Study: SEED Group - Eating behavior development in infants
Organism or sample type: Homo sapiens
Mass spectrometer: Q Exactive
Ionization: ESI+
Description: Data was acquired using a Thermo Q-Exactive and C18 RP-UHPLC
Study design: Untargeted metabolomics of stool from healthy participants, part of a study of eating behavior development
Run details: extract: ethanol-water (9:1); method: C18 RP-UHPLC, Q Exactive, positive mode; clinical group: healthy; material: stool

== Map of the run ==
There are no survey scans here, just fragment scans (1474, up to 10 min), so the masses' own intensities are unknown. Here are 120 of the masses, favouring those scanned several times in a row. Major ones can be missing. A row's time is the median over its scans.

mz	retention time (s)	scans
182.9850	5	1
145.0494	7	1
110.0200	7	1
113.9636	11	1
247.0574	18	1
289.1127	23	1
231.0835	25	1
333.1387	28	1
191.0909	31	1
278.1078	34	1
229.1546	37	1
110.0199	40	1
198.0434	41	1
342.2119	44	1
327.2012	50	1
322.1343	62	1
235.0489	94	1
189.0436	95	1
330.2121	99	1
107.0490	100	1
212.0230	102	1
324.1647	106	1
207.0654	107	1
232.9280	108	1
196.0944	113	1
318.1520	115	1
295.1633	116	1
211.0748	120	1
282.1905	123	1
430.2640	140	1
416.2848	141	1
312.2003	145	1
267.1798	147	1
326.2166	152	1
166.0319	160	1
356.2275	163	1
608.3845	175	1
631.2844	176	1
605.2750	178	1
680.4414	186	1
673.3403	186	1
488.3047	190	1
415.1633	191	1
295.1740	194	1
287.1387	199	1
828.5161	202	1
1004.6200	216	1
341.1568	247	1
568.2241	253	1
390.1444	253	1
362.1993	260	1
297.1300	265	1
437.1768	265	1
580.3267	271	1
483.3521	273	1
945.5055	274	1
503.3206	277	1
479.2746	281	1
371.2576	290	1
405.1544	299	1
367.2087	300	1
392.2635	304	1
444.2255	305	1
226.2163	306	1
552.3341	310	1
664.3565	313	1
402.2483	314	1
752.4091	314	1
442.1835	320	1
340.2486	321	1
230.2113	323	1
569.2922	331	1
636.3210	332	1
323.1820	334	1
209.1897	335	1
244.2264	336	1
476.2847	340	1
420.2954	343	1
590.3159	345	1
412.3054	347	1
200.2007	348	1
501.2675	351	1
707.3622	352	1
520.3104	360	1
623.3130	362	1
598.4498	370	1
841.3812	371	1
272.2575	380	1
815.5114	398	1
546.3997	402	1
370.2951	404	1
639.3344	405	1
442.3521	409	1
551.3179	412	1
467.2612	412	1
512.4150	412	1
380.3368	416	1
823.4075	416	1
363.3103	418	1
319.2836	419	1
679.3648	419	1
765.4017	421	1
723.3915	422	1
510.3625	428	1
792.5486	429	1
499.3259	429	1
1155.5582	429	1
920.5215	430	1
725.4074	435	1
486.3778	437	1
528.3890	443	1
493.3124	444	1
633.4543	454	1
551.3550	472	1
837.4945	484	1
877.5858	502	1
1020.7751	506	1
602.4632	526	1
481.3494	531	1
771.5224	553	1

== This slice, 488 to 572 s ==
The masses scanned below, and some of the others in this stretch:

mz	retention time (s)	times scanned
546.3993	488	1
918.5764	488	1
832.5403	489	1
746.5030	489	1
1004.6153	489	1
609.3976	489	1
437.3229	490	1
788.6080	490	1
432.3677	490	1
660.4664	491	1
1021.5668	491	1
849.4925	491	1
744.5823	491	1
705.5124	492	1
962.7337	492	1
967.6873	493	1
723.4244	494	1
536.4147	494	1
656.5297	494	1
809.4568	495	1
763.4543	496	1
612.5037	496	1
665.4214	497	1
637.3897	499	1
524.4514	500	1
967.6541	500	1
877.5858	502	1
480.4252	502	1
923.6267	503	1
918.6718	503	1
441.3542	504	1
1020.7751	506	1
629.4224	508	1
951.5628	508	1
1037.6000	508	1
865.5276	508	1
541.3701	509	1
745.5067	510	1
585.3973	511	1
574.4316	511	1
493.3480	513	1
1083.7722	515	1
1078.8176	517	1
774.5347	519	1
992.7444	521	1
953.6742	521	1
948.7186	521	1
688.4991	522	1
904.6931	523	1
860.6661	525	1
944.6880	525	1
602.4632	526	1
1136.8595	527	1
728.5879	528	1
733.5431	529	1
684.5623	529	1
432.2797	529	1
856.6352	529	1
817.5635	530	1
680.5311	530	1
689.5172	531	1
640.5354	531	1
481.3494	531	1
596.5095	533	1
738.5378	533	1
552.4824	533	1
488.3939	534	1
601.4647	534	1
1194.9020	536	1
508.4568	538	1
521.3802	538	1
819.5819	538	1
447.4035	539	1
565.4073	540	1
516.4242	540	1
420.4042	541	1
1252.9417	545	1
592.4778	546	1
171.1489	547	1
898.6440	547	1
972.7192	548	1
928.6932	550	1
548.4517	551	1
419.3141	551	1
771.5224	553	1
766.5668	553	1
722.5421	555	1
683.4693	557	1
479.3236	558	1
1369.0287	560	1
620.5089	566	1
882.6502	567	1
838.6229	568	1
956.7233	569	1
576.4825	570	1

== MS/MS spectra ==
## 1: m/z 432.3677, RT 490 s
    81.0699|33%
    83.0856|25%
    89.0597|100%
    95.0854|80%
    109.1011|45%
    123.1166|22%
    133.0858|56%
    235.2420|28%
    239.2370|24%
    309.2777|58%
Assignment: [M+NH4]+ of C24H46O5; a weak lead is 2-[2-(2-hydroxyethoxy)ethoxy]ethyl (Z)-octadec-9-enoate, CCCCCCCCC=CCCCCCCCC(=O)OCCOCCOCCO or something close to it. (p = 0.61).
Peaks: 81.0699 C6H9+ | 83.0856 C6H11+ | 95.0854 C7H11+ | 109.1011 C8H13+ | 123.1166 C9H15+ | 235.2420 C17H31+ | 239.2370 C16H31O+

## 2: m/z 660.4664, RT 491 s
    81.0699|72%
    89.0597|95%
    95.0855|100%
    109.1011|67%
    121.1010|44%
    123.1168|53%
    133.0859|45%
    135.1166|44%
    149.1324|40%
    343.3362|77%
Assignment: Ion formula probably C35H66NO10+. This ion alone may not settle the call. (p = 0.65).
Peaks: 81.0699 C6H9+ | 95.0855 C7H11+ | 109.1011 C8H13+ | 123.1168 C9H15+ | 135.1166 C10H15+ | 149.1324 C11H17+ | 343.3362 C25H43+

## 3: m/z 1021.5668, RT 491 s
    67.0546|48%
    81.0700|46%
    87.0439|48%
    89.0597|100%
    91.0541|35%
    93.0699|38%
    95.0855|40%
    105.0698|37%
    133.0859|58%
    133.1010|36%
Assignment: Low-mass fragments fit 105.0698 C8H9+, 95.0855 C7H11+, 93.0699 C7H9+, 91.0541 C7H7+, 89.0597 C4H9O2+, 87.0439 C4H7O2+, 81.0700 C6H9+, 67.0546 C5H7+. Possible markers: 91.0541 (benzyl or tropylium), 89.0597 (polyethylene glycol unit). No confident formula. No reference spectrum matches.

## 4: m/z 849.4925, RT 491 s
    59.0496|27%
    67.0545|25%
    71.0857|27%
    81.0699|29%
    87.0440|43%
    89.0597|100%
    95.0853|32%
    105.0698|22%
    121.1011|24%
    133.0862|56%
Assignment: Low-mass fragments fit 105.0698 C8H9+, 95.0853 C7H11+, 89.0597 C4H9O2+, 87.0440 C4H7O2+, 81.0699 C6H9+, 71.0857 C5H11+, 67.0545 C5H7+, 59.0496 C3H7O+. Possible markers: 89.0597 (polyethylene glycol unit). No confident formula. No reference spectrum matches.

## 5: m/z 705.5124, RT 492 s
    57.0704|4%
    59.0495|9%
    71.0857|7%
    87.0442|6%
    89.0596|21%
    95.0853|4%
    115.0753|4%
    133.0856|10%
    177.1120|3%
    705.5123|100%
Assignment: Low-mass fragments fit 115.0753 C6H11O2+, 95.0853 C7H11+, 89.0596 C4H9O2+, 87.0442 C4H7O2+, 71.0857 C5H11+, 59.0495 C3H7O+, 57.0704 C4H9+. Possible markers: 89.0596 (polyethylene glycol unit). Tentative formulas, best first: C38H73O11+, score 0.47. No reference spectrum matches.

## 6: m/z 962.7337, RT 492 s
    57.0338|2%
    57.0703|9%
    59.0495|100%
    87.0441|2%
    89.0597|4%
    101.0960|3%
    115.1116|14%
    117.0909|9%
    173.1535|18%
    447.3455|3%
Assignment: Low-mass fragments fit 173.1535 C10H21O2+, 117.0909 C6H13O2+, 115.1116 C7H15O+, 59.0495 C3H7O+, 57.0703 C4H9+. No confident formula. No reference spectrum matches.

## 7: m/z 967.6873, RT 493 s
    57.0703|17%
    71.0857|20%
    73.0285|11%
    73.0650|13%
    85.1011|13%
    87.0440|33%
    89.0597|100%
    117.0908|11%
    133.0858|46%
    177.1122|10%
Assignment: Low-mass fragments fit 117.0908 C6H13O2+, 89.0597 C4H9O2+, 87.0440 C4H7O2+, 85.1011 C6H13+, 73.0650 C4H9O+, 73.0285 C3H5O2+, 71.0857 C5H11+, 57.0703 C4H9+. Possible markers: 89.0597 (polyethylene glycol unit). No confident formula. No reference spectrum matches.

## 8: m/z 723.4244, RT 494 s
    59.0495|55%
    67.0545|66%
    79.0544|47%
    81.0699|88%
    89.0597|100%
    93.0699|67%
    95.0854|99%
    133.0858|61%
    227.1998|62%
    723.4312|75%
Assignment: Low-mass fragments fit 95.0854 C7H11+, 93.0699 C7H9+, 89.0597 C4H9O2+, 81.0699 C6H9+, 79.0544 C6H7+, 67.0545 C5H7+, 59.0495 C3H7O+. Possible markers: 89.0597 (polyethylene glycol unit). No confident formula. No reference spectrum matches.

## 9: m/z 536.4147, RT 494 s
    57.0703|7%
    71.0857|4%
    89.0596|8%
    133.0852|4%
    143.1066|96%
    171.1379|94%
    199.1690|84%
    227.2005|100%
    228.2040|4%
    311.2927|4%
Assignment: [M+NH4]+ of C28H54O8; a weak lead is CCCCCCCCCCCC(=O)OCCOCCOCCOCCOCCOC(=O)CCCCC or something close to it. (p = 0.66). Class: Glycerolipids.
Peaks: 57.0703 C4H9+ | 71.0857 C5H11+ | 143.1066 C8H15O2+ | 171.1379 C10H19O2+ | 199.1690 C12H23O2+ | 227.2005 C14H27O2+

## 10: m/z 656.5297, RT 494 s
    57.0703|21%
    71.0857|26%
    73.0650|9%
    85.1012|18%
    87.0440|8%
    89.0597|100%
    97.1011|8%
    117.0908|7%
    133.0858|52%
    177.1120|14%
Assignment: Likely CCCCCCCCCCCCCCCCOCCOCCOCCOCCOCCOCCOCCOCCOCCO or a close isomer (C34H70O10, [M+NH4]+). (p = 0.71). Class: Organooxygen compounds.
Peaks: 57.0703 C4H9+ | 71.0857 C5H11+ | 73.0650 C4H9O+ | 85.1012 C6H13+ | 87.0440 C4H7O2+ | 97.1011 C7H13+ | 117.0908 C6H13O2+

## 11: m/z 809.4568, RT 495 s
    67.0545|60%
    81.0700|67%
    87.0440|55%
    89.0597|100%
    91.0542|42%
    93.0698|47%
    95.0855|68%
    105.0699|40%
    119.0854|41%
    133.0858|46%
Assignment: Low-mass fragments fit 119.0854 C9H11+, 105.0699 C8H9+, 95.0855 C7H11+, 93.0698 C7H9+, 91.0542 C7H7+, 89.0597 C4H9O2+, 87.0440 C4H7O2+, 81.0700 C6H9+, 67.0545 C5H7+. Possible markers: 91.0542 (benzyl or tropylium), 89.0597 (polyethylene glycol unit). No confident formula. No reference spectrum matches.

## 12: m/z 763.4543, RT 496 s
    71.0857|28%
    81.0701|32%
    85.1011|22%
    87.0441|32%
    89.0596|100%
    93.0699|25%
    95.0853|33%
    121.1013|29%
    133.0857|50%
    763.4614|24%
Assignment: Low-mass fragments fit 95.0853 C7H11+, 93.0699 C7H9+, 89.0596 C4H9O2+, 87.0441 C4H7O2+, 85.1011 C6H13+, 81.0701 C6H9+, 71.0857 C5H11+. Possible markers: 89.0596 (polyethylene glycol unit). No confident formula. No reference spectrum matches.

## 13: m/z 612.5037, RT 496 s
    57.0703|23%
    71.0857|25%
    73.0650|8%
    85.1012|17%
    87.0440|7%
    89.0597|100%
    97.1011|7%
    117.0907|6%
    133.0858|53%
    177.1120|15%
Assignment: [M+NH4]+ of C32H66O9; a weak lead is CCCCCCCCCCCCOCCOCCOCCOCCOCCOCCOCCOCCOCCCC or something close to it. (p = 0.64). Class: Organooxygen compounds.
Peaks: 57.0703 C4H9+ | 71.0857 C5H11+ | 73.0650 C4H9O+ | 85.1012 C6H13+ | 87.0440 C4H7O2+ | 97.1011 C7H13+ | 117.0907 C6H13O2+

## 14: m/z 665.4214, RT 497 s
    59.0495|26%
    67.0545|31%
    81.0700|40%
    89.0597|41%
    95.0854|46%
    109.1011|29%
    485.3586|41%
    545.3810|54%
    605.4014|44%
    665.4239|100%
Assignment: Ion formula probably C35H62NaO10+. (p = 0.77).
Peaks: 59.0495 C3H7O+ | 67.0545 C5H7+ | 81.0700 C6H9+ | 95.0854 C7H11+ | 109.1011 C8H13+ | 485.3586 C29H50NaO4+ | 605.4014 C33H58NaO8+ (loss of C2H4O2) | 665.4239 precursor

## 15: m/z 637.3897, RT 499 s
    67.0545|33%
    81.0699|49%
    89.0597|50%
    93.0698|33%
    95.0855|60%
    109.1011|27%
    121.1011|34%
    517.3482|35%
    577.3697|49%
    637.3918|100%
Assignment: Ion formula probably C33H58NaO10+. (p = 0.52).
Peaks: 67.0545 C5H7+ | 81.0699 C6H9+ | 89.0597 C4H9O2+ | 93.0698 C7H9+ | 95.0855 C7H11+ | 109.1011 C8H13+ | 517.3482 C29H50NaO6+ | 577.3697 C31H54NaO8+ (loss of C2H4O2) | 637.3918 precursor

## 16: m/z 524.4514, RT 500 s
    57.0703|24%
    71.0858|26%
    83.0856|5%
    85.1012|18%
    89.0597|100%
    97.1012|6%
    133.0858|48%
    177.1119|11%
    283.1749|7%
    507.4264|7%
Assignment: [M+NH4]+ of C28H58O7; a weak lead is CCCCCCCCCCCCCCCCOCCOCCOCCOCCOCCOCCO or something close to it. (p = 0.66). Class: Organooxygen compounds.
Peaks: 57.0703 C4H9+ | 71.0858 C5H11+ | 83.0856 C6H11+ | 85.1012 C6H13+ | 97.1012 C7H13+ | 283.1749 C12H27O7+ | 507.4264 C28H59O7+ (loss of NH3)

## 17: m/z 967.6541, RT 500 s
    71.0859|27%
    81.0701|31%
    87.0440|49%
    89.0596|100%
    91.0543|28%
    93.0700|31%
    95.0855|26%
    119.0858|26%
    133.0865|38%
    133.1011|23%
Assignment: Likely formula C48H96O17 ([M+Na]+, ion C48H96NaO17+). This ion alone may not settle the call. (p = 0.72).
Peaks: 71.0859 C5H11+ | 81.0701 C6H9+ | 87.0440 C4H7O2+ | 89.0596 C4H9O2+ | 91.0543 C7H7+ | 93.0700 C7H9+ | 95.0855 C7H11+ | 119.0858 C9H11+

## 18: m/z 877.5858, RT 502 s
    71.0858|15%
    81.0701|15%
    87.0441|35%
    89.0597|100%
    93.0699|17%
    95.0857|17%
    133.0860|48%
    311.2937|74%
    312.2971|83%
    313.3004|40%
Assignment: [M+Na]+ of C44H86O15; a weak lead is CCCCCCCCCCCC(=O)OCCOCCOCCOCCOCCOCCOCCOCCOCCOCCOCCOCCOC(=O)CCCCCCC or something close to it. This ion alone may not settle the call. (p = 0.63).
Peaks: 71.0858 C5H11+ | 81.0701 C6H9+ | 87.0441 C4H7O2+ | 89.0597 C4H9O2+ | 93.0699 C7H9+ | 95.0857 C7H11+ | 311.2937 C20H39O2+

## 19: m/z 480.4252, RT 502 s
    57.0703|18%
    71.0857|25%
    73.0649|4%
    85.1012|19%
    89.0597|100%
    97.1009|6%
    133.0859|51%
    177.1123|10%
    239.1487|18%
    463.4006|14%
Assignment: Likely formula C26H54O6 ([M+NH4]+, ion C26H58NO6+). (p = 0.99). Class: Organooxygen compounds.
Ranked candidates for C26H54O6 [M+NH4]+: 2-[2-[2-[2-(2-hexadecoxyethoxy)ethoxy]ethoxy]ethoxy]ethanol, CCCCCCCCCCCCCCCCOCCOCCOCCOCCOCCO (48%) | none of these (52%)
Peaks: 57.0703 C4H9+ | 71.0857 C5H11+ | 73.0649 C4H9O+ | 85.1012 C6H13+ | 97.1009 C7H13+ | 239.1487 C10H23O6+ | 463.4006 C26H55O6+ (loss of NH3)

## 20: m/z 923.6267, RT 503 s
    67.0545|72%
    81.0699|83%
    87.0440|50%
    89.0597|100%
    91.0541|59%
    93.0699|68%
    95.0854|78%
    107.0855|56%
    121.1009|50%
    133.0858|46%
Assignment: Ion formula probably C46H92NaO16+. A better scan would help confirm this. (p = 0.72).
Ranked candidates for C46H92O16 [M+Na]+: CCCCCCCCCCCCCCCCCC(=O)OCCOCCOCCOCCOCCOCCOCCOCCOCCOCCOCCOCCOCCOCCO (29%) | none of these (71%)
Peaks: 67.0545 C5H7+ | 81.0699 C6H9+ | 87.0440 C4H7O2+ | 89.0597 C4H9O2+ | 91.0541 C7H7+ | 93.0699 C7H9+ | 95.0854 C7H11+ | 107.0855 C8H11+

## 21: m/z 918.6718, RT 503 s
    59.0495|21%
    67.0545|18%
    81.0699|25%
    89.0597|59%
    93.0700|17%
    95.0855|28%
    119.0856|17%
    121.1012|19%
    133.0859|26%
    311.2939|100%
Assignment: [M+NH4]+ of C46H92O16; a weak lead is CCCCCCCCCCCCCCCCCC(=O)OCCOCCOCCOCCOCCOCCOCCOCCOCCOCCOCCOCCOCCOCCO or something close to it. A better scan would help confirm this. (p = 0.65).
Peaks: 59.0495 C3H7O+ | 67.0545 C5H7+ | 81.0699 C6H9+ | 89.0597 C4H9O2+ | 93.0700 C7H9+ | 95.0855 C7H11+ | 119.0856 C9H11+ | 311.2939 C20H39O2+

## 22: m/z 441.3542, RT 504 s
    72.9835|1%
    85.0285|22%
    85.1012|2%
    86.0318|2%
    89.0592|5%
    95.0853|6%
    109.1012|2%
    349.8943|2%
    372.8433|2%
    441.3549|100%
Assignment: [M+Na]+ of C24H50O5; a weak lead is 2-[2-[2-(2-hexadecoxyethoxy)ethoxy]ethoxy]ethanol, CCCCCCCCCCCCCCCCOCCOCCOCCOCCO or something close to it. (p = 0.64). Class: Organooxygen compounds. This ion alone may not settle the call.
Peaks: 85.0285 C4H5O2+ | 85.1012 C6H13+ | 95.0853 C7H11+ | 109.1012 C8H13+ | 441.3549 precursor

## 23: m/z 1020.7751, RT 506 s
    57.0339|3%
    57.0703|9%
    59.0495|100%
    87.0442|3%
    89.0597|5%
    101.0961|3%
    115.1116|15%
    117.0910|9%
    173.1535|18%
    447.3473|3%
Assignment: Low-mass fragments fit 173.1535 C10H21O2+, 117.0910 C6H13O2+, 115.1116 C7H15O+, 89.0597 C4H9O2+, 59.0495 C3H7O+, 57.0703 C4H9+. No confident formula. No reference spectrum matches.

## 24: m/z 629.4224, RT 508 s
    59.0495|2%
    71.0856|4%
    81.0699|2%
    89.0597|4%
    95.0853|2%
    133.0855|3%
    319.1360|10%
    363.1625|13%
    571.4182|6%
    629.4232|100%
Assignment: [M+Na]+ of C32H62O10; a weak lead is CCCCCCCCCCCCCCCCCC(=O)OCCOCCOCCOCCOCCOCCOCC(=O)O or something close to it. A better scan would help confirm this. (p = 0.67).
Peaks: 59.0495 C3H7O+ | 71.0856 C5H11+ | 81.0699 C6H9+ | 89.0597 C4H9O2+ | 95.0853 C7H11+ | 319.1360 C12H24NaO8+ | 363.1625 C14H28NaO9+ | 629.4232 precursor

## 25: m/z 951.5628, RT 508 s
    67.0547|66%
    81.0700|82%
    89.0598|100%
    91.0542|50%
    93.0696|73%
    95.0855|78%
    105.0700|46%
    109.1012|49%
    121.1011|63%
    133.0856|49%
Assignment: Low-mass fragments fit 109.1012 C8H13+, 105.0700 C8H9+, 95.0855 C7H11+, 93.0696 C7H9+, 91.0542 C7H7+, 89.0598 C4H9O2+, 81.0700 C6H9+, 67.0547 C5H7+. Possible markers: 91.0542 (benzyl or tropylium), 89.0598 (polyethylene glycol unit). No confident formula. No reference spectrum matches.

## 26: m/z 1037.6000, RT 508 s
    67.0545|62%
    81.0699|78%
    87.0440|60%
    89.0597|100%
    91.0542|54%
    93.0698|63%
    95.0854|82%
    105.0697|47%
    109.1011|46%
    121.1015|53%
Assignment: Low-mass fragments fit 109.1011 C8H13+, 105.0697 C8H9+, 95.0854 C7H11+, 93.0698 C7H9+, 91.0542 C7H7+, 89.0597 C4H9O2+, 87.0440 C4H7O2+, 81.0699 C6H9+, 67.0545 C5H7+. Possible markers: 91.0542 (benzyl or tropylium), 89.0597 (polyethylene glycol unit). No confident formula. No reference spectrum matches.

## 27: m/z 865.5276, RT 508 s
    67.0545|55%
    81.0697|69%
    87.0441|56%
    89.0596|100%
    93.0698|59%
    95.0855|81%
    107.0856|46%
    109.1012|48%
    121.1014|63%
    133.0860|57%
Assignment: Low-mass fragments fit 109.1012 C8H13+, 107.0856 C8H11+, 95.0855 C7H11+, 93.0698 C7H9+, 89.0596 C4H9O2+, 87.0441 C4H7O2+, 81.0697 C6H9+, 67.0545 C5H7+. Possible markers: 89.0596 (polyethylene glycol unit). No confident formula. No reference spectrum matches.

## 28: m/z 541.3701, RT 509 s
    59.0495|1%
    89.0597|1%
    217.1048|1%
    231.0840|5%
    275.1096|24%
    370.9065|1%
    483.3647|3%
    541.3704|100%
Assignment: Likely CCCCCCCCCCCCCCCCCC(=O)OCCOCCOCCOCCOCC(=O)O or a close isomer (C28H54O8, [M+Na]+). (p = 0.77).
Peaks: 59.0495 C3H7O+ | 217.1048 C8H18NaO5+ | 231.0840 C8H16NaO6+ | 275.1096 C10H20NaO7+ | 483.3647 C26H52NaO6+ (loss of C2H2O2) | 541.3704 precursor

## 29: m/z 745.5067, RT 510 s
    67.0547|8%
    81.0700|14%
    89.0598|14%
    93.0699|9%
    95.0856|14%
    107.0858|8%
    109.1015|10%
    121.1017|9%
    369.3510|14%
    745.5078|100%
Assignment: Low-mass fragments fit 109.1015 C8H13+, 107.0858 C8H11+, 95.0856 C7H11+, 93.0699 C7H9+, 89.0598 C4H9O2+, 81.0700 C6H9+, 67.0547 C5H7+. Possible markers: 89.0598 (polyethylene glycol unit). Tentative formulas, best first: C40H73O12+, score 0.24. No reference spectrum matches.

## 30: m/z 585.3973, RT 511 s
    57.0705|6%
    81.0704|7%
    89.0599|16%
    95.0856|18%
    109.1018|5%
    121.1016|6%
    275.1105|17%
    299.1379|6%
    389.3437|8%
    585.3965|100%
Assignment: [M+Na]+ of C30H58O9; a weak lead is CCCCCCCCCCCCCCCCCC(=O)OCCOCCOCCOCCOCCOCC(=O)O or something close to it. A better scan would help confirm this. (p = 0.62).
Peaks: 57.0705 C4H9+ | 81.0704 C6H9+ | 89.0599 C4H9O2+ | 95.0856 C7H11+ | 109.1018 C8H13+ | 275.1105 C10H20NaO7+ | 585.3965 precursor

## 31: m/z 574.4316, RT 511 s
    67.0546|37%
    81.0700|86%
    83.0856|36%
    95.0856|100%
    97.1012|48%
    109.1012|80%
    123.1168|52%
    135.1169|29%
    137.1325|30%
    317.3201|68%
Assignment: Likely formula C31H56O8 ([M+NH4]+, ion C31H60NO8+). (p = 0.99).
Peaks: 67.0546 C5H7+ | 81.0700 C6H9+ | 83.0856 C6H11+ | 95.0856 C7H11+ | 97.1012 C7H13+ | 109.1012 C8H13+ | 123.1168 C9H15+ | 135.1169 C10H15+ | 137.1325 C10H17+ | 317.3201 C23H41+

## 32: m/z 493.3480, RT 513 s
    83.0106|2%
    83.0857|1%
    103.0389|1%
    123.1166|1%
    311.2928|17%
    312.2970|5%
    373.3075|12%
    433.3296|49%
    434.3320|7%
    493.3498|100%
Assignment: Likely formula C27H50O6 ([M+Na]+, ion C27H50NaO6+). (p = 0.99).
Peaks: 83.0106 C2H4NaO2+ | 373.3075 C23H42NaO2+ | 433.3296 C25H46NaO4+ (loss of C2H4O2) | 493.3498 precursor

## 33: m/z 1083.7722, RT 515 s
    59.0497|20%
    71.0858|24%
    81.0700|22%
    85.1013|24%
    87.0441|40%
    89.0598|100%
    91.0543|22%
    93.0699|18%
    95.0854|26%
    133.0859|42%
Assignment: Low-mass fragments fit 95.0854 C7H11+, 93.0699 C7H9+, 91.0543 C7H7+, 89.0598 C4H9O2+, 87.0441 C4H7O2+, 85.1013 C6H13+, 81.0700 C6H9+, 71.0858 C5H11+, 59.0497 C3H7O+. Possible markers: 91.0543 (benzyl or tropylium), 89.0598 (polyethylene glycol unit). No confident formula. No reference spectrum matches.

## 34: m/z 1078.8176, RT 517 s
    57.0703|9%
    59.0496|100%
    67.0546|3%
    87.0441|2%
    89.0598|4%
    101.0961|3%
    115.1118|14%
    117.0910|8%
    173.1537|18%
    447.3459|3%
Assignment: Low-mass fragments fit 173.1537 C10H21O2+, 117.0910 C6H13O2+, 115.1118 C7H15O+, 59.0496 C3H7O+, 57.0703 C4H9+. No confident formula. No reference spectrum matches.

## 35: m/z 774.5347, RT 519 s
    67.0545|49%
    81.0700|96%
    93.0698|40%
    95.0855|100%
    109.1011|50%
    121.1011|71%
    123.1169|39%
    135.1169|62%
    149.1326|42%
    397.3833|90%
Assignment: Low-mass fragments fit 149.1326 C11H17+, 135.1169 C10H15+, 123.1169 C9H15+, 109.1011 C8H13+, 95.0855 C7H11+, 93.0698 C7H9+, 81.0700 C6H9+, 67.0545 C5H7+. No confident formula. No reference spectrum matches.

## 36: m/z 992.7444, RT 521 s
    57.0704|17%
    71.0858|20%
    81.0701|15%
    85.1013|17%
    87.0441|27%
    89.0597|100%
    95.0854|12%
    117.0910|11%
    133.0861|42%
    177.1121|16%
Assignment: [M+NH4]+ of C50H102O17; a weak lead is CCCCCCCCCCCCCCCCCCOCCOCCOCCOCCOCCOCCOCCOCCOCCOCCOCCOCCOCCOCCOCCOCCO or something close to it. (p = 0.60).
Peaks: 57.0704 C4H9+ | 71.0858 C5H11+ | 81.0701 C6H9+ | 85.1013 C6H13+ | 87.0441 C4H7O2+ | 89.0597 C4H9O2+ | 95.0854 C7H11+ | 117.0910 C6H13O2+ | 177.1121 C8H17O4+

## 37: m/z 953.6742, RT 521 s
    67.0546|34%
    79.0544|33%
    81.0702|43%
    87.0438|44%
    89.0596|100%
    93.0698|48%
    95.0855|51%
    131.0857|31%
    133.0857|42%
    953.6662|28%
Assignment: Likely formula C48H98O16 ([M+Na]+, ion C48H98NaO16+). This ion alone may not settle the call. (p = 0.80).
Peaks: 67.0546 C5H7+ | 79.0544 C6H7+ | 81.0702 C6H9+ | 87.0438 C4H7O2+ | 89.0596 C4H9O2+ | 93.0698 C7H9+ | 95.0855 C7H11+ | 131.0857 C10H11+ | 953.6662 precursor

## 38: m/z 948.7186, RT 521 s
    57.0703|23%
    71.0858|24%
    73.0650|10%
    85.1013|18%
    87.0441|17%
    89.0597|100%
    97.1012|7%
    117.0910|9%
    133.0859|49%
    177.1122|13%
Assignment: Elutes with scan 37, and the two masses fit one molecule, C48H98O16, as [M+Na]+ there and [M+NH4]+ here. That would make the ion C48H102NO16+.
Ranked candidates for C48H98O16 [M+NH4]+: CCCCCCCCCCCCCCCCCCOCCOCCOCCOCCOCCOCCOCCOCCOCCOCCOCCOCCOCCOCCOCCO (35%) | none of these (65%)
Peaks: 57.0703 C4H9+ | 71.0858 C5H11+ | 73.0650 C4H9O+ | 85.1013 C6H13+ | 87.0441 C4H7O2+ | 89.0597 C4H9O2+ | 97.1012 C7H13+ | 117.0910 C6H13O2+ | 177.1122 C8H17O4+

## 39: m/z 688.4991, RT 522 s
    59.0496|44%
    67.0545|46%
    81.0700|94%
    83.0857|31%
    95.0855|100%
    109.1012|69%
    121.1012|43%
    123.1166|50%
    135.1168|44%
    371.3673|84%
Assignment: Ion formula probably C37H70NO10+. This ion alone may not settle the call. (p = 0.76).
Peaks: 59.0496 C3H7O+ | 67.0545 C5H7+ | 81.0700 C6H9+ | 83.0857 C6H11+ | 95.0855 C7H11+ | 109.1012 C8H13+ | 123.1166 C9H15+ | 135.1168 C10H15+ | 371.3673 C27H47+

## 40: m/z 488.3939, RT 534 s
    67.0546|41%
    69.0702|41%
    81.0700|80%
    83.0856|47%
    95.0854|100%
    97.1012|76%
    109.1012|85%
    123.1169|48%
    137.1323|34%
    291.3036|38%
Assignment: Likely formula C27H50O6 ([M+NH4]+, ion C27H54NO6+). (p = 0.98).
Peaks: 67.0546 C5H7+ | 69.0702 C5H9+ | 81.0700 C6H9+ | 83.0856 C6H11+ | 95.0854 C7H11+ | 97.1012 C7H13+ | 109.1012 C8H13+ | 123.1169 C9H15+ | 137.1323 C10H17+ | 291.3036 C21H39+

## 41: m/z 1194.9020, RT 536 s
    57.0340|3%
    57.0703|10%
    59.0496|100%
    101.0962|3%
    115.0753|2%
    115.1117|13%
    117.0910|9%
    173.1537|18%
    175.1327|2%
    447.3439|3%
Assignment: Low-mass fragments fit 173.1537 C10H21O2+, 117.0910 C6H13O2+, 115.1117 C7H15O+, 59.0496 C3H7O+, 57.0703 C4H9+. No confident formula. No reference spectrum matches.

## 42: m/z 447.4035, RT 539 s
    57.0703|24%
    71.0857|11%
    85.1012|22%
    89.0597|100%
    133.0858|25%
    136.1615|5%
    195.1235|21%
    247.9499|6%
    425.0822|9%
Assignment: [M+H]+ of C26H54O5; a weak lead is 2-[2-[2-(2-octadecoxyethoxy)ethoxy]ethoxy]ethanol, CCCCCCCCCCCCCCCCCCOCCOCCOCCOCCO or something close to it. (p = 0.52). Class: Organooxygen compounds.
Peaks: 57.0703 C4H9+ | 71.0857 C5H11+ | 85.1012 C6H13+ | 195.1235 C8H19O5+

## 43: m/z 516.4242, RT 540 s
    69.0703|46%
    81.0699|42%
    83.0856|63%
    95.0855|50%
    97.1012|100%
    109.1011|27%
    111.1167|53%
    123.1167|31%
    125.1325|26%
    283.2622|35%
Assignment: Likely formula C29H54O6 ([M+NH4]+, ion C29H58NO6+). (p = 0.99).
Peaks: 69.0703 C5H9+ | 81.0699 C6H9+ | 83.0856 C6H11+ | 95.0855 C7H11+ | 97.1012 C7H13+ | 109.1011 C8H13+ | 111.1167 C8H15+ | 123.1167 C9H15+ | 125.1325 C9H17+ | 283.2622 C18H35O2+

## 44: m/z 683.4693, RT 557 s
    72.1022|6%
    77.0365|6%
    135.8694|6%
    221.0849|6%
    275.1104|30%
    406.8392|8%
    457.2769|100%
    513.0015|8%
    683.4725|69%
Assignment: Tentative formulas, best first: C36H68NaO10+, score 0.23. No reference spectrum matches.

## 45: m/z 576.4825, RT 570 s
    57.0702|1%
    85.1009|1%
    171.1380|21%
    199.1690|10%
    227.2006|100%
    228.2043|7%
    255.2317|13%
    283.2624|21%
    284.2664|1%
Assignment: Composition C32H66NO7+; not identified further. (p = 0.98).
Peaks: 171.1380 C10H19O2+ | 199.1690 C12H23O2+ | 227.2006 C14H27O2+ | 255.2317 C16H31O2+ | 283.2624 C18H35O2+

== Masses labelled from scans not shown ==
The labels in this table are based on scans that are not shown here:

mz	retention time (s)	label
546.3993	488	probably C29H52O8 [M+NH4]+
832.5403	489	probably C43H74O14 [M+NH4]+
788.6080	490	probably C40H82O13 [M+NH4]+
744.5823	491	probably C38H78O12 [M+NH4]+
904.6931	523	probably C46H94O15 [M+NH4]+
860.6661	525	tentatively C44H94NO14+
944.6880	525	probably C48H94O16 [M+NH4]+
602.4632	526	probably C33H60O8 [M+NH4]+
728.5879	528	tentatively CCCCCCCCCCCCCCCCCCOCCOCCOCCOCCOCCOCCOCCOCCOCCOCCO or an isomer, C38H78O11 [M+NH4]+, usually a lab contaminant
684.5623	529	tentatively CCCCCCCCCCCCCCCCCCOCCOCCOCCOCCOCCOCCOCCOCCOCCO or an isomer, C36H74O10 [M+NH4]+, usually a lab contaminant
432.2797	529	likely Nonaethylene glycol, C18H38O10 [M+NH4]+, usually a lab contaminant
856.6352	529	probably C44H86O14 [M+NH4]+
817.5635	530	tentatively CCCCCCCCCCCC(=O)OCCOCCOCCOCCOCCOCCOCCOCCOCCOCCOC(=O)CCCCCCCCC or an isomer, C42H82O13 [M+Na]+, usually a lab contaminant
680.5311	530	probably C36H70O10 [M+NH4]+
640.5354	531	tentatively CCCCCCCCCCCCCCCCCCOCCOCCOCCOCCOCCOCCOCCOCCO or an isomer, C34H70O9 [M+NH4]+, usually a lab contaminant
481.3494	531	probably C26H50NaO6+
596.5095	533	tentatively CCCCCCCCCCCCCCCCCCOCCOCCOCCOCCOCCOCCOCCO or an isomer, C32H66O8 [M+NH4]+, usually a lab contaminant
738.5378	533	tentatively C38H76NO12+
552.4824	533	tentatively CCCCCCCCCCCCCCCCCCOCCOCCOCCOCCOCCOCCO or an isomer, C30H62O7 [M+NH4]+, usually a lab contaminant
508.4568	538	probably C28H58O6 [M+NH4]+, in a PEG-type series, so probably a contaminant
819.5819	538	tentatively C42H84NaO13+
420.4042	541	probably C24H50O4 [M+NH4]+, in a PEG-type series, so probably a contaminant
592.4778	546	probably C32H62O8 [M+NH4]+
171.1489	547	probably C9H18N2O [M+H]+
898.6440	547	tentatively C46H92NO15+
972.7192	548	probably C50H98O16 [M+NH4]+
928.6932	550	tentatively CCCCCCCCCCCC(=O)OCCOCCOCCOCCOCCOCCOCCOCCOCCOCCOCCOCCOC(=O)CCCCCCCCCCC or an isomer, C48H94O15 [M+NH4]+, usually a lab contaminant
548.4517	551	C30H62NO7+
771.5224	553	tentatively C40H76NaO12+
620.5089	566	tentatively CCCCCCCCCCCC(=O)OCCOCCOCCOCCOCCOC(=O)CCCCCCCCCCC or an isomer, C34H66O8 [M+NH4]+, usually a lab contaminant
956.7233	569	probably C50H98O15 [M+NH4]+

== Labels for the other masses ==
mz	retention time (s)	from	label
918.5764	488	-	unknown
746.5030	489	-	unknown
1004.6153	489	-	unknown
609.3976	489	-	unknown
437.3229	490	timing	probably [M+Na]+ of the molecule that gives 432.3677 (C24H46O5), usually a lab contaminant
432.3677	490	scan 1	tentatively 2-[2-(2-hydroxyethoxy)ethoxy]ethyl (Z)-octadec-9-enoate or an isomer, C24H46O5 [M+NH4]+, usually a lab contaminant
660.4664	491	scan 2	tentatively C35H66NO10+
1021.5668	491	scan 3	unknown
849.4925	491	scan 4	unknown
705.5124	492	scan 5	unknown
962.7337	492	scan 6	unknown
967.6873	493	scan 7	unknown
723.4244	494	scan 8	unknown
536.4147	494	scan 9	tentatively CCCCCCCCCCCC(=O)OCCOCCOCCOCCOCCOC(=O)CCCCC or an isomer, C28H54O8 [M+NH4]+, usually a lab contaminant
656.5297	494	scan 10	likely CCCCCCCCCCCCCCCCOCCOCCOCCOCCOCCOCCOCCOCCOCCO or an isomer, C34H70O10 [M+NH4]+, usually a lab contaminant
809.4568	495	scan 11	unknown
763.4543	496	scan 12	unknown
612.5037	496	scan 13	tentatively CCCCCCCCCCCCOCCOCCOCCOCCOCCOCCOCCOCCOCCCC or an isomer, C32H66O9 [M+NH4]+, usually a lab contaminant
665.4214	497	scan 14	tentatively C35H62NaO10+
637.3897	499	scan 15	tentatively C33H58NaO10+
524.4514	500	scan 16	tentatively CCCCCCCCCCCCCCCCOCCOCCOCCOCCOCCOCCO or an isomer, C28H58O7 [M+NH4]+, usually a lab contaminant
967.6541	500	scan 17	probably C48H96O17 [M+Na]+
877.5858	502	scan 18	tentatively CCCCCCCCCCCC(=O)OCCOCCOCCOCCOCCOCCOCCOCCOCCOCCOCCOCCOC(=O)CCCCCCC or an isomer, C44H86O15 [M+Na]+, usually a lab contaminant
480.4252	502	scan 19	probably C26H54O6 [M+NH4]+
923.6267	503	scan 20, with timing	probably [M+Na]+ of the molecule that gives 918.6718 (C46H92O16), usually a lab contaminant
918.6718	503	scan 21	tentatively CCCCCCCCCCCCCCCCCC(=O)OCCOCCOCCOCCOCCOCCOCCOCCOCCOCCOCCOCCOCCOCCO or an isomer, C46H92O16 [M+NH4]+, usually a lab contaminant
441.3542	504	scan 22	tentatively 2-[2-[2-(2-hexadecoxyethoxy)ethoxy]ethoxy]ethanol or an isomer, C24H50O5 [M+Na]+, usually a lab contaminant
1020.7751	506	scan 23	unknown
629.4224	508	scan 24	tentatively CCCCCCCCCCCCCCCCCC(=O)OCCOCCOCCOCCOCCOCCOCC(=O)O or an isomer, C32H62O10 [M+Na]+, usually a lab contaminant
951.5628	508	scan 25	unknown
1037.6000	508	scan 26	unknown
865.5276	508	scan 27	unknown
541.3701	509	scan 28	likely CCCCCCCCCCCCCCCCCC(=O)OCCOCCOCCOCCOCC(=O)O or an isomer, C28H54O8 [M+Na]+, usually a lab contaminant
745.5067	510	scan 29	unknown
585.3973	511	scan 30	tentatively CCCCCCCCCCCCCCCCCC(=O)OCCOCCOCCOCCOCCOCC(=O)O or an isomer, C30H58O9 [M+Na]+, usually a lab contaminant
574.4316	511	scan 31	probably C31H56O8 [M+NH4]+
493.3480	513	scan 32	probably C27H50O6 [M+Na]+
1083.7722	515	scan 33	unknown
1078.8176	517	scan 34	unknown
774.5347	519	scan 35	unknown
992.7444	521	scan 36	tentatively CCCCCCCCCCCCCCCCCCOCCOCCOCCOCCOCCOCCOCCOCCOCCOCCOCCOCCOCCOCCOCCOCCO or an isomer, C50H102O17 [M+NH4]+, usually a lab contaminant
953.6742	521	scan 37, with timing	probably [M+Na]+ of the molecule that gives 948.7186 (C48H98O16)
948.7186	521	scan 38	probably C48H98O16 [M+NH4]+
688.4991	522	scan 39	tentatively C37H70NO10+
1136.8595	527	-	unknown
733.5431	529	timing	probably [M+Na]+ of the molecule that gives 728.5879 (C38H78O11), usually a lab contaminant
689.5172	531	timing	probably [M+Na]+ of the molecule that gives 684.5623 (C36H74O10), usually a lab contaminant
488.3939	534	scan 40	probably C27H50O6 [M+NH4]+
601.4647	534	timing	probably [M+Na]+ of the molecule that gives 596.5095 (tentatively CCCCCCCCCCCCCCCCCCOCCOCCOCCOCCOCCOCCOCCO or an isomer), usually a lab contaminant
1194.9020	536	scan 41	unknown
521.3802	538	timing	probably [M+Na]+ of the molecule that gives 516.4242 (C29H54O6)
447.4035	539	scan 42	tentatively 2-[2-[2-(2-octadecoxyethoxy)ethoxy]ethoxy]ethanol or an isomer, C26H54O5 [M+H]+, usually a lab contaminant
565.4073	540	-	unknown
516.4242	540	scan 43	probably C29H54O6 [M+NH4]+
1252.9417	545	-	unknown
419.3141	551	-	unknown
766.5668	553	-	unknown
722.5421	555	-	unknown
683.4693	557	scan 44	unknown
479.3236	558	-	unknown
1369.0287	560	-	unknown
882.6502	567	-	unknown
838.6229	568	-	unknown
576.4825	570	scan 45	C32H66NO7+

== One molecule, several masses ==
- At 490 s, 2 masses probably come from one molecule, tentatively 2-[2-(2-hydroxyethoxy)ethoxy]ethyl (Z)-octadec-9-enoate or an isomer (C24H46O5), usually a lab contaminant: 432.3677 [M+NH4]+ and 437.3229 [M+Na]+.
- At 503 s, 2 masses probably come from one molecule, tentatively CCCCCCCCCCCCCCCCCC(=O)OCCOCCOCCOCCOCCOCCOCCOCCOCCOCCOCCOCCOCCOCCO or an isomer (C46H92O16), usually a lab contaminant: 918.6718 [M+NH4]+ and 923.6267 [M+Na]+.
- At 521 s, 2 masses probably come from one molecule, C48H98O16: 948.7186 [M+NH4]+ and 953.6742 [M+Na]+.
- At 528 s, 2 masses probably come from one molecule, tentatively CCCCCCCCCCCCCCCCCCOCCOCCOCCOCCOCCOCCOCCOCCOCCOCCO or an isomer (C38H78O11), usually a lab contaminant: 728.5879 [M+NH4]+ and 733.5431 [M+Na]+.
- At 529 s, 2 masses probably come from one molecule, tentatively CCCCCCCCCCCCCCCCCCOCCOCCOCCOCCOCCOCCOCCOCCOCCO or an isomer (C36H74O10), usually a lab contaminant: 684.5623 [M+NH4]+ and 689.5172 [M+Na]+.
- At 533 s, 2 masses probably come from one molecule, tentatively CCCCCCCCCCCCCCCCCCOCCOCCOCCOCCOCCOCCOCCO or an isomer (C32H66O8), usually a lab contaminant: 596.5095 [M+NH4]+ and 601.4647 [M+Na]+.
- At 540 s, 2 masses probably come from one molecule, C29H54O6: 516.4242 [M+NH4]+ and 521.3802 [M+Na]+.